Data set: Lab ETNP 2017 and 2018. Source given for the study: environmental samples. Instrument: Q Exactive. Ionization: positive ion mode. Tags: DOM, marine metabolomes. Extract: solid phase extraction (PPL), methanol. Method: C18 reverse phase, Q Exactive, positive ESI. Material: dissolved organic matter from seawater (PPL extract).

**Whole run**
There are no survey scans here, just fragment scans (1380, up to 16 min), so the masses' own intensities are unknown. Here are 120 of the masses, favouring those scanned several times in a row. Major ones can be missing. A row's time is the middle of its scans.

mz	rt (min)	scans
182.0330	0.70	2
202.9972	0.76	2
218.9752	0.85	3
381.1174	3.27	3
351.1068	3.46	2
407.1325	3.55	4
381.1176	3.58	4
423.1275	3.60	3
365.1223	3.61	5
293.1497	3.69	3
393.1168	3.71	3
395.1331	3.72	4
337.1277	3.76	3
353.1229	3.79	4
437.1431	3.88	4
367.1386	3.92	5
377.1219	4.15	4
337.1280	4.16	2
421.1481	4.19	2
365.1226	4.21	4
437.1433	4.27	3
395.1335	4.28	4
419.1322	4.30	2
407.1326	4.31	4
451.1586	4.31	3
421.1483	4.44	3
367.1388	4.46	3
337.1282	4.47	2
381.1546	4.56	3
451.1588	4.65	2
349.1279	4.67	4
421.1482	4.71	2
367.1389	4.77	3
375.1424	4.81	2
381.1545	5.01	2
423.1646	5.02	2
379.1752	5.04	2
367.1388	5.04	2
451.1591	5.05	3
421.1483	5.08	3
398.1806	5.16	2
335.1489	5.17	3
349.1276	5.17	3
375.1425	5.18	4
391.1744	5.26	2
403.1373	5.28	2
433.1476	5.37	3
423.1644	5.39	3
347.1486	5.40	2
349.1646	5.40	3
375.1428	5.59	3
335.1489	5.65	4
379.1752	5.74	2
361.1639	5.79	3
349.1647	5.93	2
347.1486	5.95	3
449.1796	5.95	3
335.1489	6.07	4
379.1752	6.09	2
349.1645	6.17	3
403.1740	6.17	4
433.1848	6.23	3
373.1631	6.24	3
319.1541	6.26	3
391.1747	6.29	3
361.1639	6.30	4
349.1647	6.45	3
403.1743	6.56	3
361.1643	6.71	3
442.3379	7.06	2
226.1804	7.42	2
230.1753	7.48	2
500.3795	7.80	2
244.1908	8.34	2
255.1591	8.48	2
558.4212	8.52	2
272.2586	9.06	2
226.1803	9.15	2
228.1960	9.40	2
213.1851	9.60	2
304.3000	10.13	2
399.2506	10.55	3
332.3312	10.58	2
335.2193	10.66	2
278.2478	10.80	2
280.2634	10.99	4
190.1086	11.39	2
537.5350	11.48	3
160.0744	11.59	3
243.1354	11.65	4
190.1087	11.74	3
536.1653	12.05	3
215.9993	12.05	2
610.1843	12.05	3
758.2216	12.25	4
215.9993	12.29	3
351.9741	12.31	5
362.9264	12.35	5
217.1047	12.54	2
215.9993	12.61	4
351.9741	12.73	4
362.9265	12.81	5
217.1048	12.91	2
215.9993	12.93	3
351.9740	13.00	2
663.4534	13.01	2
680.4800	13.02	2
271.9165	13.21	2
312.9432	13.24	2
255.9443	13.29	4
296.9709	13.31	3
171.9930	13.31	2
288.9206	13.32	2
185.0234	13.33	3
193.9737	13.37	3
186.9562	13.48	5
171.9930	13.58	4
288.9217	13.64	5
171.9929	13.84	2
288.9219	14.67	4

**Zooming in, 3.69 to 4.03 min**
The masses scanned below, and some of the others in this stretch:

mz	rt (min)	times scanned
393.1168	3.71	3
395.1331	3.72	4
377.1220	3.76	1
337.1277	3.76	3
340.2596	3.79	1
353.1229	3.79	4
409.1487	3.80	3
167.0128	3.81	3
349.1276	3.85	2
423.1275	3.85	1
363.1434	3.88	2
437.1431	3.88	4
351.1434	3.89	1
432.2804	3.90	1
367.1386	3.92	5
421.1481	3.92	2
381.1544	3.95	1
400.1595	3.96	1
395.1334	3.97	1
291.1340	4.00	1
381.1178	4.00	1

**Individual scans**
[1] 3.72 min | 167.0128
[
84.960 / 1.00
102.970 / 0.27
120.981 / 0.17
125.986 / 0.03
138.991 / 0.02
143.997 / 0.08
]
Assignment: Likely inorganic or metal-containing ion.

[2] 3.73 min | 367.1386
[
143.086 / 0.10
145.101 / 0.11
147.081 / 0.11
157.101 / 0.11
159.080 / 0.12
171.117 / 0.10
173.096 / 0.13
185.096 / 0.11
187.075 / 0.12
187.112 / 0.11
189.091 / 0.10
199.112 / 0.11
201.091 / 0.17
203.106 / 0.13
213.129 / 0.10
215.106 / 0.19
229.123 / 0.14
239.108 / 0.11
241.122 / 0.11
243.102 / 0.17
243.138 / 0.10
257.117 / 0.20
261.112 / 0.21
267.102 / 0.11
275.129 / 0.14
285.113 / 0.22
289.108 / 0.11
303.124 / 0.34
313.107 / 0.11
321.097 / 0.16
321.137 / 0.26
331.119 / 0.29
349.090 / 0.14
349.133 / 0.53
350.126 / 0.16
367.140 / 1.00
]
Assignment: Ion C18H23O8+, likely [M+H]+ of C18H22O8; structure open.
Peak formulas, by exact mass:
143.086 C11H11+
145.101 C11H13+
147.081 C10H11O+
157.101 C12H13+
159.080 C11H11O+
171.117 C13H15+ (loss of C5H8O8)
173.096 C12H13O+ (loss of C6H10O7)
185.096 C13H13O+ (loss of C5H10O7)
187.075 C12H11O2+ (loss of C6H12O6)
187.112 C13H15O+ (loss of C5H8O7)
189.091 C12H13O2+ (loss of C6H10O6)
199.112 C14H15O+ (loss of C4H8O7)
201.091 C13H13O2+ (loss of C5H10O6)
203.106 C13H15O2+ (loss of C5H8O6)
215.106 C14H15O2+ (loss of C4H8O6)
229.123 C15H17O2+ (loss of C3H6O6)
239.108 C16H15O2+
241.122 C16H17O2+ (loss of C2H6O6)
243.102 C15H15O3+ (loss of C3H8O5)
243.138 C16H19O2+ (loss of C2H4O6)
257.117 C16H17O3+ (loss of C2H6O5)
261.112 C15H17O4+ (loss of C3H6O4)
267.102 C17H15O3+
275.129 C16H19O4+ (loss of C2H4O4)
285.113 C17H17O4+
289.108 C16H17O5+ (loss of C2H6O3)
313.107 C18H17O5+ (loss of 3 H2O)
321.097 C16H17O7+ (loss of C2H6O)
367.140 C18H23O8+ precursor

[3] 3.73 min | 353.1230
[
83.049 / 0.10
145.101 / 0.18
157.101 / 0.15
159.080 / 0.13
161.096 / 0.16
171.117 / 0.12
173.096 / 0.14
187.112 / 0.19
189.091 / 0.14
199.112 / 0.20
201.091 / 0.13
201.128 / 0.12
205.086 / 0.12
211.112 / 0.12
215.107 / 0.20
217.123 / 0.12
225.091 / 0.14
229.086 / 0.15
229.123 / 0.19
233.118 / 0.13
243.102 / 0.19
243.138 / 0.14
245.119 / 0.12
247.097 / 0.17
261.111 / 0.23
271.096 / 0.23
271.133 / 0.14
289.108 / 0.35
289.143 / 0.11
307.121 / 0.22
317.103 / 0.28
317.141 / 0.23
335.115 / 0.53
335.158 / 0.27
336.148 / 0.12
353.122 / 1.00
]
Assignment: Ion formula probably C17H21O8+.
Peak formulas, by exact mass:
83.049 C5H7O+
145.101 C11H13+
157.101 C12H13+ (loss of C5H8O8)
159.080 C11H11O+ (loss of C6H10O7)
161.096 C11H13O+ (loss of C6H8O7)
171.117 C13H15+ (loss of C4H6O8)
173.096 C12H13O+ (loss of C5H8O7)
187.112 C13H15O+ (loss of C4H6O7)
189.091 C12H13O2+ (loss of C5H8O6)
199.112 C14H15O+ (loss of C3H6O7)
201.091 C13H13O2+ (loss of C4H8O6)
201.128 C14H17O+ (loss of C3H4O7)
205.086 C12H13O3+ (loss of C5H8O5)
211.112 C15H15O+ (loss of C2H6O7)
215.107 C14H15O2+ (loss of C3H6O6)
217.123 C14H17O2+ (loss of C3H4O6)
225.091 C15H13O2+
229.086 C14H13O3+ (loss of C3H8O5)
229.123 C15H17O2+ (loss of C2H4O6)
233.118 C14H17O3+ (loss of C3H4O5)
243.102 C15H15O3+ (loss of C2H6O5)
247.097 C14H15O4+ (loss of C3H6O4)
271.096 C16H15O4+
289.108 C16H17O5+ (loss of CH2O2 + H2O)
353.122 C17H21O8+ precursor

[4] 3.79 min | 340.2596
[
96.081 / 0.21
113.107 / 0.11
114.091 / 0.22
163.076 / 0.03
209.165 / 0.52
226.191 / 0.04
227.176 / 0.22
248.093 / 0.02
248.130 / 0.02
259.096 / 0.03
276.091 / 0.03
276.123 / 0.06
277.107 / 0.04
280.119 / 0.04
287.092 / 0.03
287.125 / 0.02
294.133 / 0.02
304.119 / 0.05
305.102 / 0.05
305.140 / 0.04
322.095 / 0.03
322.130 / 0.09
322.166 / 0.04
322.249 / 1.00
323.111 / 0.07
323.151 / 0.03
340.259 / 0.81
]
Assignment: [M+H]+ of C18H33N3O3; best candidate, uncertain: O=C1CCCCCNC(=O)CCCCCNC(=O)CCCCCN1. Class: Lactams.
Peak formulas, by exact mass:
96.081 C6H10N+
113.107 C6H13N2+
114.091 C6H12NO+
209.165 C12H21N2O+ (loss of C6H13NO2)
226.191 C12H24N3O+ (loss of C6H10O2)
227.176 C12H23N2O2+ (loss of C6H11NO)
322.249 C18H32N3O2+ (loss of H2O)
340.259 C18H34N3O3+ precursor
Ranked candidates:
O=C1CCCCCNC(=O)CCCCCNC(=O)CCCCCN1 as [M+H]+ (0.68)
6-[6-(6-aminohexanoylamino)hexanoylamino]hexanoic acid, NCCCCCC(=O)NCCCCCC(=O)NCCCCCC(=O)O as [M+H-H2O]+ (0.03)
other (0.29)

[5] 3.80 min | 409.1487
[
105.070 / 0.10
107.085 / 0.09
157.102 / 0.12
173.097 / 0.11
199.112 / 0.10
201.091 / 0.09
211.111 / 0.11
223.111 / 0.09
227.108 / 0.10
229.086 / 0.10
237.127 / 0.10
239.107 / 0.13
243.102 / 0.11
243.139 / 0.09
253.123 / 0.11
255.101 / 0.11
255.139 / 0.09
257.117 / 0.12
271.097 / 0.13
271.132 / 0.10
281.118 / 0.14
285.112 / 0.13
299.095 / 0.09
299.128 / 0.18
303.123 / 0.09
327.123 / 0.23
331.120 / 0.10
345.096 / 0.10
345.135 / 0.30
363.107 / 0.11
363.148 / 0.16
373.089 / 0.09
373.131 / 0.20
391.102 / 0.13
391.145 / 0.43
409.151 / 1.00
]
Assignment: Ion formula C20H25O9+; adduct and structure open.
Peak formulas, by exact mass:
105.070 C8H9+
107.085 C8H11+
157.102 C12H13+
173.097 C12H13O+
199.112 C14H15O+
201.091 C13H13O2+
211.111 C15H15O+ (loss of C5H10O8)
223.111 C16H15O+ (loss of C4H10O8)
227.108 C15H15O2+ (loss of C5H10O7)
229.086 C14H13O3+ (loss of C6H12O6)
237.127 C17H17O+ (loss of C3H8O8)
239.107 C16H15O2+ (loss of C4H10O7)
243.102 C15H15O3+ (loss of C5H10O6)
243.139 C16H19O2+ (loss of C4H6O7)
253.123 C17H17O2+ (loss of C3H8O7)
255.101 C16H15O3+ (loss of C4H10O6)
255.139 C17H19O2+ (loss of C3H6O7)
257.117 C16H17O3+ (loss of C4H8O6)
271.097 C16H15O4+ (loss of C4H10O5)
271.132 C17H19O3+ (loss of C3H6O6)
281.118 C18H17O3+
285.112 C17H17O4+ (loss of C3H8O5)
299.128 C18H19O4+ (loss of C2H6O5)
303.123 C17H19O5+ (loss of C3H6O4)
327.123 C19H19O5+
363.107 C18H19O8+ (loss of C2H6O)
409.151 C20H25O9+ precursor

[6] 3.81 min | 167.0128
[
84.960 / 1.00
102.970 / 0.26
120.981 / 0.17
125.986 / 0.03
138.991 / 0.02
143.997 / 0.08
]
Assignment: Likely inorganic or metal-containing ion.

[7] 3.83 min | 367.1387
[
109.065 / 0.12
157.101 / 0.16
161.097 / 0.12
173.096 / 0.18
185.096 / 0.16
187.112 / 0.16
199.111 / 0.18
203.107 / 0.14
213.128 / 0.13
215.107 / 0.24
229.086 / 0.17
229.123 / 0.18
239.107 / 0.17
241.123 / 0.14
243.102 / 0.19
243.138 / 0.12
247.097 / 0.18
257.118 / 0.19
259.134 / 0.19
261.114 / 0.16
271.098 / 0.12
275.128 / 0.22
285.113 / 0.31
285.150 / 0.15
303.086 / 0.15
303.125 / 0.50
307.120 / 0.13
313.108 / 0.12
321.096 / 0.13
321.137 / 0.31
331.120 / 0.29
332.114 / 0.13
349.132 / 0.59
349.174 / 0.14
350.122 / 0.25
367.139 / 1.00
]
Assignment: Ion C18H23O8+, likely [M+H]+ of C18H22O8; structure open.
Peak formulas, by exact mass:
109.065 C7H9O+
157.101 C12H13+
161.097 C11H13O+
173.096 C12H13O+ (loss of C6H10O7)
185.096 C13H13O+ (loss of C5H10O7)
187.112 C13H15O+ (loss of C5H8O7)
199.111 C14H15O+ (loss of C4H8O7)
203.107 C13H15O2+ (loss of C5H8O6)
213.128 C15H17O+ (loss of C3H6O7)
215.107 C14H15O2+ (loss of C4H8O6)
229.086 C14H13O3+ (loss of C4H10O5)
229.123 C15H17O2+ (loss of C3H6O6)
239.107 C16H15O2+
241.123 C16H17O2+ (loss of C2H6O6)
243.102 C15H15O3+ (loss of C3H8O5)
243.138 C16H19O2+ (loss of C2H4O6)
247.097 C14H15O4+ (loss of C4H8O4)
257.118 C16H17O3+ (loss of C2H6O5)
259.134 C16H19O3+ (loss of C2H4O5)
275.128 C16H19O4+ (loss of C2H4O4)
285.113 C17H17O4+
303.086 C16H15O6+
313.108 C18H17O5+ (loss of 3 H2O)
321.096 C16H17O7+ (loss of C2H6O)
367.139 C18H23O8+ precursor

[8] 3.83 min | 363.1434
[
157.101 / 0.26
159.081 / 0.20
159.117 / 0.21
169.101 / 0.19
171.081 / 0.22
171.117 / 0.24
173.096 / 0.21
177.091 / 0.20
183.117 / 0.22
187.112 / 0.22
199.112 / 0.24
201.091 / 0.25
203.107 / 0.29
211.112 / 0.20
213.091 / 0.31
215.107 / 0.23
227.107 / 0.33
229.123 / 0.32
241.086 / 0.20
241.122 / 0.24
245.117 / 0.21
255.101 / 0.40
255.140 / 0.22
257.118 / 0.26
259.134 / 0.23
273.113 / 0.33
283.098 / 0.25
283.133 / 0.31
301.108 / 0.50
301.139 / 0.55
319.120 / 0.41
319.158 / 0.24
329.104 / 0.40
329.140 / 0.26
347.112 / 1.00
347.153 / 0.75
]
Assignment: Ion C19H23O7+, likely [M+H]+ of C19H22O7; structure open.
Peak formulas, by exact mass:
157.101 C12H13+
159.081 C11H11O+
159.117 C12H15+
169.101 C13H13+ (loss of C6H10O7)
171.081 C12H11O+ (loss of C7H12O6)
171.117 C13H15+ (loss of C6H8O7)
173.096 C12H13O+ (loss of C7H10O6)
177.091 C11H13O2+ (loss of C8H10O5)
183.117 C14H15+ (loss of C5H8O7)
187.112 C13H15O+ (loss of C6H8O6)
199.112 C14H15O+ (loss of C5H8O6)
201.091 C13H13O2+ (loss of C6H10O5)
203.107 C13H15O2+ (loss of C6H8O5)
211.112 C15H15O+ (loss of C4H8O6)
213.091 C14H13O2+ (loss of C5H10O5)
215.107 C14H15O2+ (loss of C5H8O5)
227.107 C15H15O2+ (loss of C4H8O5)
229.123 C15H17O2+ (loss of C4H6O5)
241.086 C15H13O3+ (loss of C4H10O4)
241.122 C16H17O2+ (loss of C3H6O5)
245.117 C15H17O3+ (loss of C4H6O4)
255.101 C16H15O3+ (loss of C3H8O4)
257.118 C16H17O3+ (loss of C3H6O4)
259.134 C16H19O3+ (loss of C3H4O4)
273.113 C16H17O4+ (loss of C3H6O3)
283.133 C18H19O3+ (loss of CH4O4)
301.108 C17H17O5+ (loss of C2H6O2)
347.112 C18H19O7+ (loss of CH4)

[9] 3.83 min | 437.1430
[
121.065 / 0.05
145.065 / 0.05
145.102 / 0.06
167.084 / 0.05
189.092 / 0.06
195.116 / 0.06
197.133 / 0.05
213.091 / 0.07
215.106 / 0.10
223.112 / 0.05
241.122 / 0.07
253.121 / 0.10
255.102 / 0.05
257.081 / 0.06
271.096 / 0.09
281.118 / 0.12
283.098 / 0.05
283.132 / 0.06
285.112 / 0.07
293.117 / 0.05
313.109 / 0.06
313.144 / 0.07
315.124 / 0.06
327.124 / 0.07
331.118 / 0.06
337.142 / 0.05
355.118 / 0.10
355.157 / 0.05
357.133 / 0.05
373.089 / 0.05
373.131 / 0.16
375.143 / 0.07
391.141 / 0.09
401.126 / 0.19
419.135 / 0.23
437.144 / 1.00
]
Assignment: Small ions: 121.065 C8H9O+.

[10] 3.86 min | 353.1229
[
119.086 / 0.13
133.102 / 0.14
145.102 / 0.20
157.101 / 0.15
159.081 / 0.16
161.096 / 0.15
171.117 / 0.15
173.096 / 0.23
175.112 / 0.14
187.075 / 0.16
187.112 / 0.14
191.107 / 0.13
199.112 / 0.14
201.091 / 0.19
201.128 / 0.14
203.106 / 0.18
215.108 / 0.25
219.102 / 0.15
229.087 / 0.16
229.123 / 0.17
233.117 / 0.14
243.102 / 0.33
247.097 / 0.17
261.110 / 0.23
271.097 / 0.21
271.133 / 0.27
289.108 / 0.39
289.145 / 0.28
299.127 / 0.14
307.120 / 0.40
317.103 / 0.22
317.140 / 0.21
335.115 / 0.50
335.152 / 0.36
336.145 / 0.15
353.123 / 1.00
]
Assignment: Ion C17H21O8+, likely [M+H]+ of C17H20O8; structure open.
Peak formulas, by exact mass:
119.086 C9H11+
133.102 C10H13+
145.102 C11H13+
157.101 C12H13+ (loss of C5H8O8)
159.081 C11H11O+ (loss of C6H10O7)
161.096 C11H13O+ (loss of C6H8O7)
171.117 C13H15+ (loss of C4H6O8)
173.096 C12H13O+ (loss of C5H8O7)
175.112 C12H15O+ (loss of C5H6O7)
187.075 C12H11O2+ (loss of C5H10O6)
187.112 C13H15O+ (loss of C4H6O7)
191.107 C12H15O2+ (loss of C5H6O6)
199.112 C14H15O+ (loss of C3H6O7)
201.091 C13H13O2+ (loss of C4H8O6)
201.128 C14H17O+ (loss of C3H4O7)
203.106 C13H15O2+ (loss of C4H6O6)
219.102 C13H15O3+ (loss of C4H6O5)
229.087 C14H13O3+ (loss of C3H8O5)
229.123 C15H17O2+ (loss of C2H4O6)
233.117 C14H17O3+ (loss of C3H4O5)
243.102 C15H15O3+ (loss of C2H6O5)
247.097 C14H15O4+ (loss of C3H6O4)
271.097 C16H15O4+
317.103 C17H17O6+ (loss of 2 H2O)
353.123 C17H21O8+ precursor

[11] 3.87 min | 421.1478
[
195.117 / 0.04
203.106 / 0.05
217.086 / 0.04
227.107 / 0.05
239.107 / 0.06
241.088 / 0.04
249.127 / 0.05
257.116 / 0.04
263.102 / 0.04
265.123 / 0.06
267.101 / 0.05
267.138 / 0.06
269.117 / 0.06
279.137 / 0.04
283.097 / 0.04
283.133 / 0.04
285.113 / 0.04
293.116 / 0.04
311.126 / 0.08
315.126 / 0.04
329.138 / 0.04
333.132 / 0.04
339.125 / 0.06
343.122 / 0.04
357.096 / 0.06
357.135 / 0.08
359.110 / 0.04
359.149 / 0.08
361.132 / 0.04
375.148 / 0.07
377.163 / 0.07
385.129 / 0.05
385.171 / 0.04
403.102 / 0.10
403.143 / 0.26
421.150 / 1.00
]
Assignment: Mass differences fit HCl to 385.171.

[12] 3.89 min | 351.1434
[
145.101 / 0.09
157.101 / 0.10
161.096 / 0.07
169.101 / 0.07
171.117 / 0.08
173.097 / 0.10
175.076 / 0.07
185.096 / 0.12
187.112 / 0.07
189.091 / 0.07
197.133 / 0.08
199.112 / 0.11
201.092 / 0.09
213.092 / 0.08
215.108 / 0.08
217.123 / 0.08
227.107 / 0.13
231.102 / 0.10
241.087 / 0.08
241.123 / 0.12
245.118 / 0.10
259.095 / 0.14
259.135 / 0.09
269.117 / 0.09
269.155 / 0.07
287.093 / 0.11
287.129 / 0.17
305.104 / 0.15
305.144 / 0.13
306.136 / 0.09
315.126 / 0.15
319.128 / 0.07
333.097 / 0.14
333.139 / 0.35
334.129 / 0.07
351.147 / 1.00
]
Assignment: Mass differences fit C6H10O5 to 189.091. Small ions: 171.117 C13H15+, 169.101 C13H13+, 157.101 C12H13+, 145.101 C11H13+.

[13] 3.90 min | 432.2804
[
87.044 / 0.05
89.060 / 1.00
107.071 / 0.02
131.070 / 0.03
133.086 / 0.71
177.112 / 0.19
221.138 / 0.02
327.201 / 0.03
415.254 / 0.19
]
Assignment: [M+NH4]+ of C18H38O10, probably Nonaethylene glycol, OCCOCCOCCOCCOCCOCCOCCOCCOCCO. Class: Organooxygen compounds.
Peak formulas, by exact mass:
87.044 C4H7O2+
89.060 C4H9O2+ (piece *CCOCCO)
133.086 C6H13O3+ (piece *CCOCCOCCO)
177.112 C8H17O4+ (piece *CCOCCOCCOCCO)
415.254 C18H39O10+ (loss of NH3)
Ranked candidates for C18H38O10 [M+NH4]+:
Nonaethylene glycol, OCCOCCOCCOCCOCCOCCOCCOCCOCCO (0.88)
other (0.12)

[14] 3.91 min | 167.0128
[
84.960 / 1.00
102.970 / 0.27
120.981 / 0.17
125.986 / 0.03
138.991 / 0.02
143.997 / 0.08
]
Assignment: Likely inorganic or metal-containing ion.

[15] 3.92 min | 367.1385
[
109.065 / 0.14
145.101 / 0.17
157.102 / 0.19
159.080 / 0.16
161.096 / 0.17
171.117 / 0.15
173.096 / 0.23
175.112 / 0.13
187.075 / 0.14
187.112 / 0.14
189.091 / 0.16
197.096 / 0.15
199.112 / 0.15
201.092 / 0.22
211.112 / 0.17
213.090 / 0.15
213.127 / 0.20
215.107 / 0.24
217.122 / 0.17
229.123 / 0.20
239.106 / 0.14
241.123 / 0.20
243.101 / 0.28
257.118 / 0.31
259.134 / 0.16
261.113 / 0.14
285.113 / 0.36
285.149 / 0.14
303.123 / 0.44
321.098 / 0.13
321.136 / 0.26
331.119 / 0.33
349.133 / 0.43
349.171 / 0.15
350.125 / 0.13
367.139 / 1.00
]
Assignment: Ion C18H23O8+, likely [M+H]+ of C18H22O8; structure open.
Peak formulas, by exact mass:
109.065 C7H9O+
145.101 C11H13+
157.102 C12H13+
159.080 C11H11O+
161.096 C11H13O+
171.117 C13H15+ (loss of C5H8O8)
173.096 C12H13O+ (loss of C6H10O7)
175.112 C12H15O+ (loss of C6H8O7)
187.075 C12H11O2+ (loss of C6H12O6)
187.112 C13H15O+ (loss of C5H8O7)
189.091 C12H13O2+ (loss of C6H10O6)
197.096 C14H13O+ (loss of C4H10O7)
199.112 C14H15O+ (loss of C4H8O7)
201.092 C13H13O2+ (loss of C5H10O6)
211.112 C15H15O+ (loss of C3H8O7)
213.090 C14H13O2+ (loss of C4H10O6)
213.127 C15H17O+ (loss of C3H6O7)
215.107 C14H15O2+ (loss of C4H8O6)
217.122 C14H17O2+ (loss of C4H6O6)
229.123 C15H17O2+ (loss of C3H6O6)
239.106 C16H15O2+
241.123 C16H17O2+ (loss of C2H6O6)
243.101 C15H15O3+ (loss of C3H8O5)
257.118 C16H17O3+ (loss of C2H6O5)
259.134 C16H19O3+ (loss of C2H4O5)
261.113 C15H17O4+ (loss of C3H6O4)
285.113 C17H17O4+
303.123 C17H19O5+ (loss of CH2O2 + H2O)
321.098 C16H17O7+ (loss of C2H6O)
367.139 C18H23O8+ precursor

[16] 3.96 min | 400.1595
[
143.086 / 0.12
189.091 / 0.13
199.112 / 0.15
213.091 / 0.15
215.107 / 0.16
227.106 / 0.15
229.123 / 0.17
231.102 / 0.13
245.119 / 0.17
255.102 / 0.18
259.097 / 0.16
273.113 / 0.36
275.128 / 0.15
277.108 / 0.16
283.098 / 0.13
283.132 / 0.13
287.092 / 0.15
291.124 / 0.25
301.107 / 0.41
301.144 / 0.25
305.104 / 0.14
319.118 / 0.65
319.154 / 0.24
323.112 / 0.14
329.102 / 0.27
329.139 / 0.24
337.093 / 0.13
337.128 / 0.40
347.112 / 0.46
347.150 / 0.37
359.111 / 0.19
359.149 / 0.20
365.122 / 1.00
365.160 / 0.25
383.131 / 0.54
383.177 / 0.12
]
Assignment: Ion C18H26NO9+, likely [M+NH4]+ of C18H22O9; structure open.
Peak formulas, by exact mass:
143.086 C11H11+
189.091 C12H13O2+
199.112 C14H15O+
213.091 C14H13O2+
215.107 C14H15O2+ (loss of C4H11NO7)
227.106 C15H15O2+
229.123 C15H17O2+ (loss of C3H9NO7)
231.102 C14H15O3+ (loss of C4H11NO6)
255.102 C16H15O3+
259.097 C15H15O4+
273.113 C16H17O4+
275.128 C16H19O4+ (loss of C2H7NO5)
277.108 C15H17O5+ (loss of C3H9NO4)
287.092 C16H15O5+
291.124 C16H19O5+ (loss of C2H7NO4)
301.107 C17H17O5+
319.118 C17H19O6+
323.112 C16H19O7+ (loss of C2H7NO2)
329.102 C18H17O6+
337.093 C16H17O8+
337.128 C17H21O7+ (loss of CH5NO2)
347.112 C18H19O7+ (loss of 2 H2O + NH3)

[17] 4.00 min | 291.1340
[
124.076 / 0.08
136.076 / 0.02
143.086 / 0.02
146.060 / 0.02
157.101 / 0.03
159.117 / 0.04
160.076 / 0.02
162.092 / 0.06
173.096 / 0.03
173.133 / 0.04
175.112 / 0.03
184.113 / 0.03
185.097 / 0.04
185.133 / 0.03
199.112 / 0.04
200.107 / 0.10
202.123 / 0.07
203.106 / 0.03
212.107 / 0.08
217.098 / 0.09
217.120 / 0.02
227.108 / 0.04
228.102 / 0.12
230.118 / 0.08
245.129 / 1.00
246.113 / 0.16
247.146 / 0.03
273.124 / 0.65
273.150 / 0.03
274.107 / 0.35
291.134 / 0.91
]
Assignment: Ion formula C15H19N2O4+; adduct and structure open.
Peak formulas, by exact mass:
124.076 C7H10NO+ (loss of C8H9NO3)
159.117 C12H15+ (loss of C3H4N2O4)
162.092 C10H12NO+ (loss of C5H7NO3)
185.097 C13H13O+ (loss of C2H6N2O3)
200.107 C13H14NO+ (loss of C2H5NO3)
202.123 C13H16NO+ (loss of C2H3NO3)
212.107 C14H14NO+ (loss of CH5NO3)
217.098 C12H13N2O2+ (loss of C3H6O2)
228.102 C14H14NO2+ (loss of CH5NO2)
230.118 C14H16NO2+ (loss of CH3NO2)
245.129 C14H17N2O2+ (loss of CH2O2)
246.113 C14H16NO3+ (loss of CH3NO)
273.124 C15H17N2O3+ (loss of H2O)
274.107 C15H16NO4+ (loss of NH3)
291.134 C15H19N2O4+ precursor

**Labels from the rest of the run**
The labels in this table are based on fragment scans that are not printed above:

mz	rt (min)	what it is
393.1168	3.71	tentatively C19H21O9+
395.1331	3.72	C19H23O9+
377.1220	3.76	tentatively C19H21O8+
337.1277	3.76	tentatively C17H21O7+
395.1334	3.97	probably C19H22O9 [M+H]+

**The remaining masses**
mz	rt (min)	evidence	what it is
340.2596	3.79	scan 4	tentatively O=C1CCCCCNC(=O)CCCCCNC(=O)CCCCCN1, C18H33N3O3 [M+H]+, usually a lab contaminant
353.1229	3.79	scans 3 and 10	probably C17H20O8 [M+H]+
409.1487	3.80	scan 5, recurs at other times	C20H25O9+ (perhaps background, or a peak's tail)
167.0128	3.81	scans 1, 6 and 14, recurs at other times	probably an inorganic or metal-containing ion (perhaps background, or a peak's tail)
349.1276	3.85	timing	probably [M+H-H2O]+ of the molecule that gives 367.1386 (C18H22O8)
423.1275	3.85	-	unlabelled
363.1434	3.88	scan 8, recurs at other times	probably C19H22O7 [M+H]+ (perhaps background, or a peak's tail)
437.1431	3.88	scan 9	unlabelled
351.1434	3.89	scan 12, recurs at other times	unlabelled (perhaps background, or a peak's tail)
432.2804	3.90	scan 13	likely Nonaethylene glycol, C18H38O10 [M+NH4]+, usually a lab contaminant
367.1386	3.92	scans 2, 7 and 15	probably C18H22O8 [M+H]+
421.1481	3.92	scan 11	unlabelled
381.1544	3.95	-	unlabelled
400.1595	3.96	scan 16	probably C18H22O9 [M+NH4]+
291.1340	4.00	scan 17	C15H19N2O4+
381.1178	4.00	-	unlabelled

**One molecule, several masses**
- At 3.92 min, 2 masses probably come from one molecule, C18H22O8: 367.1386 [M+H]+ and 349.1276 [M+H-H2O]+.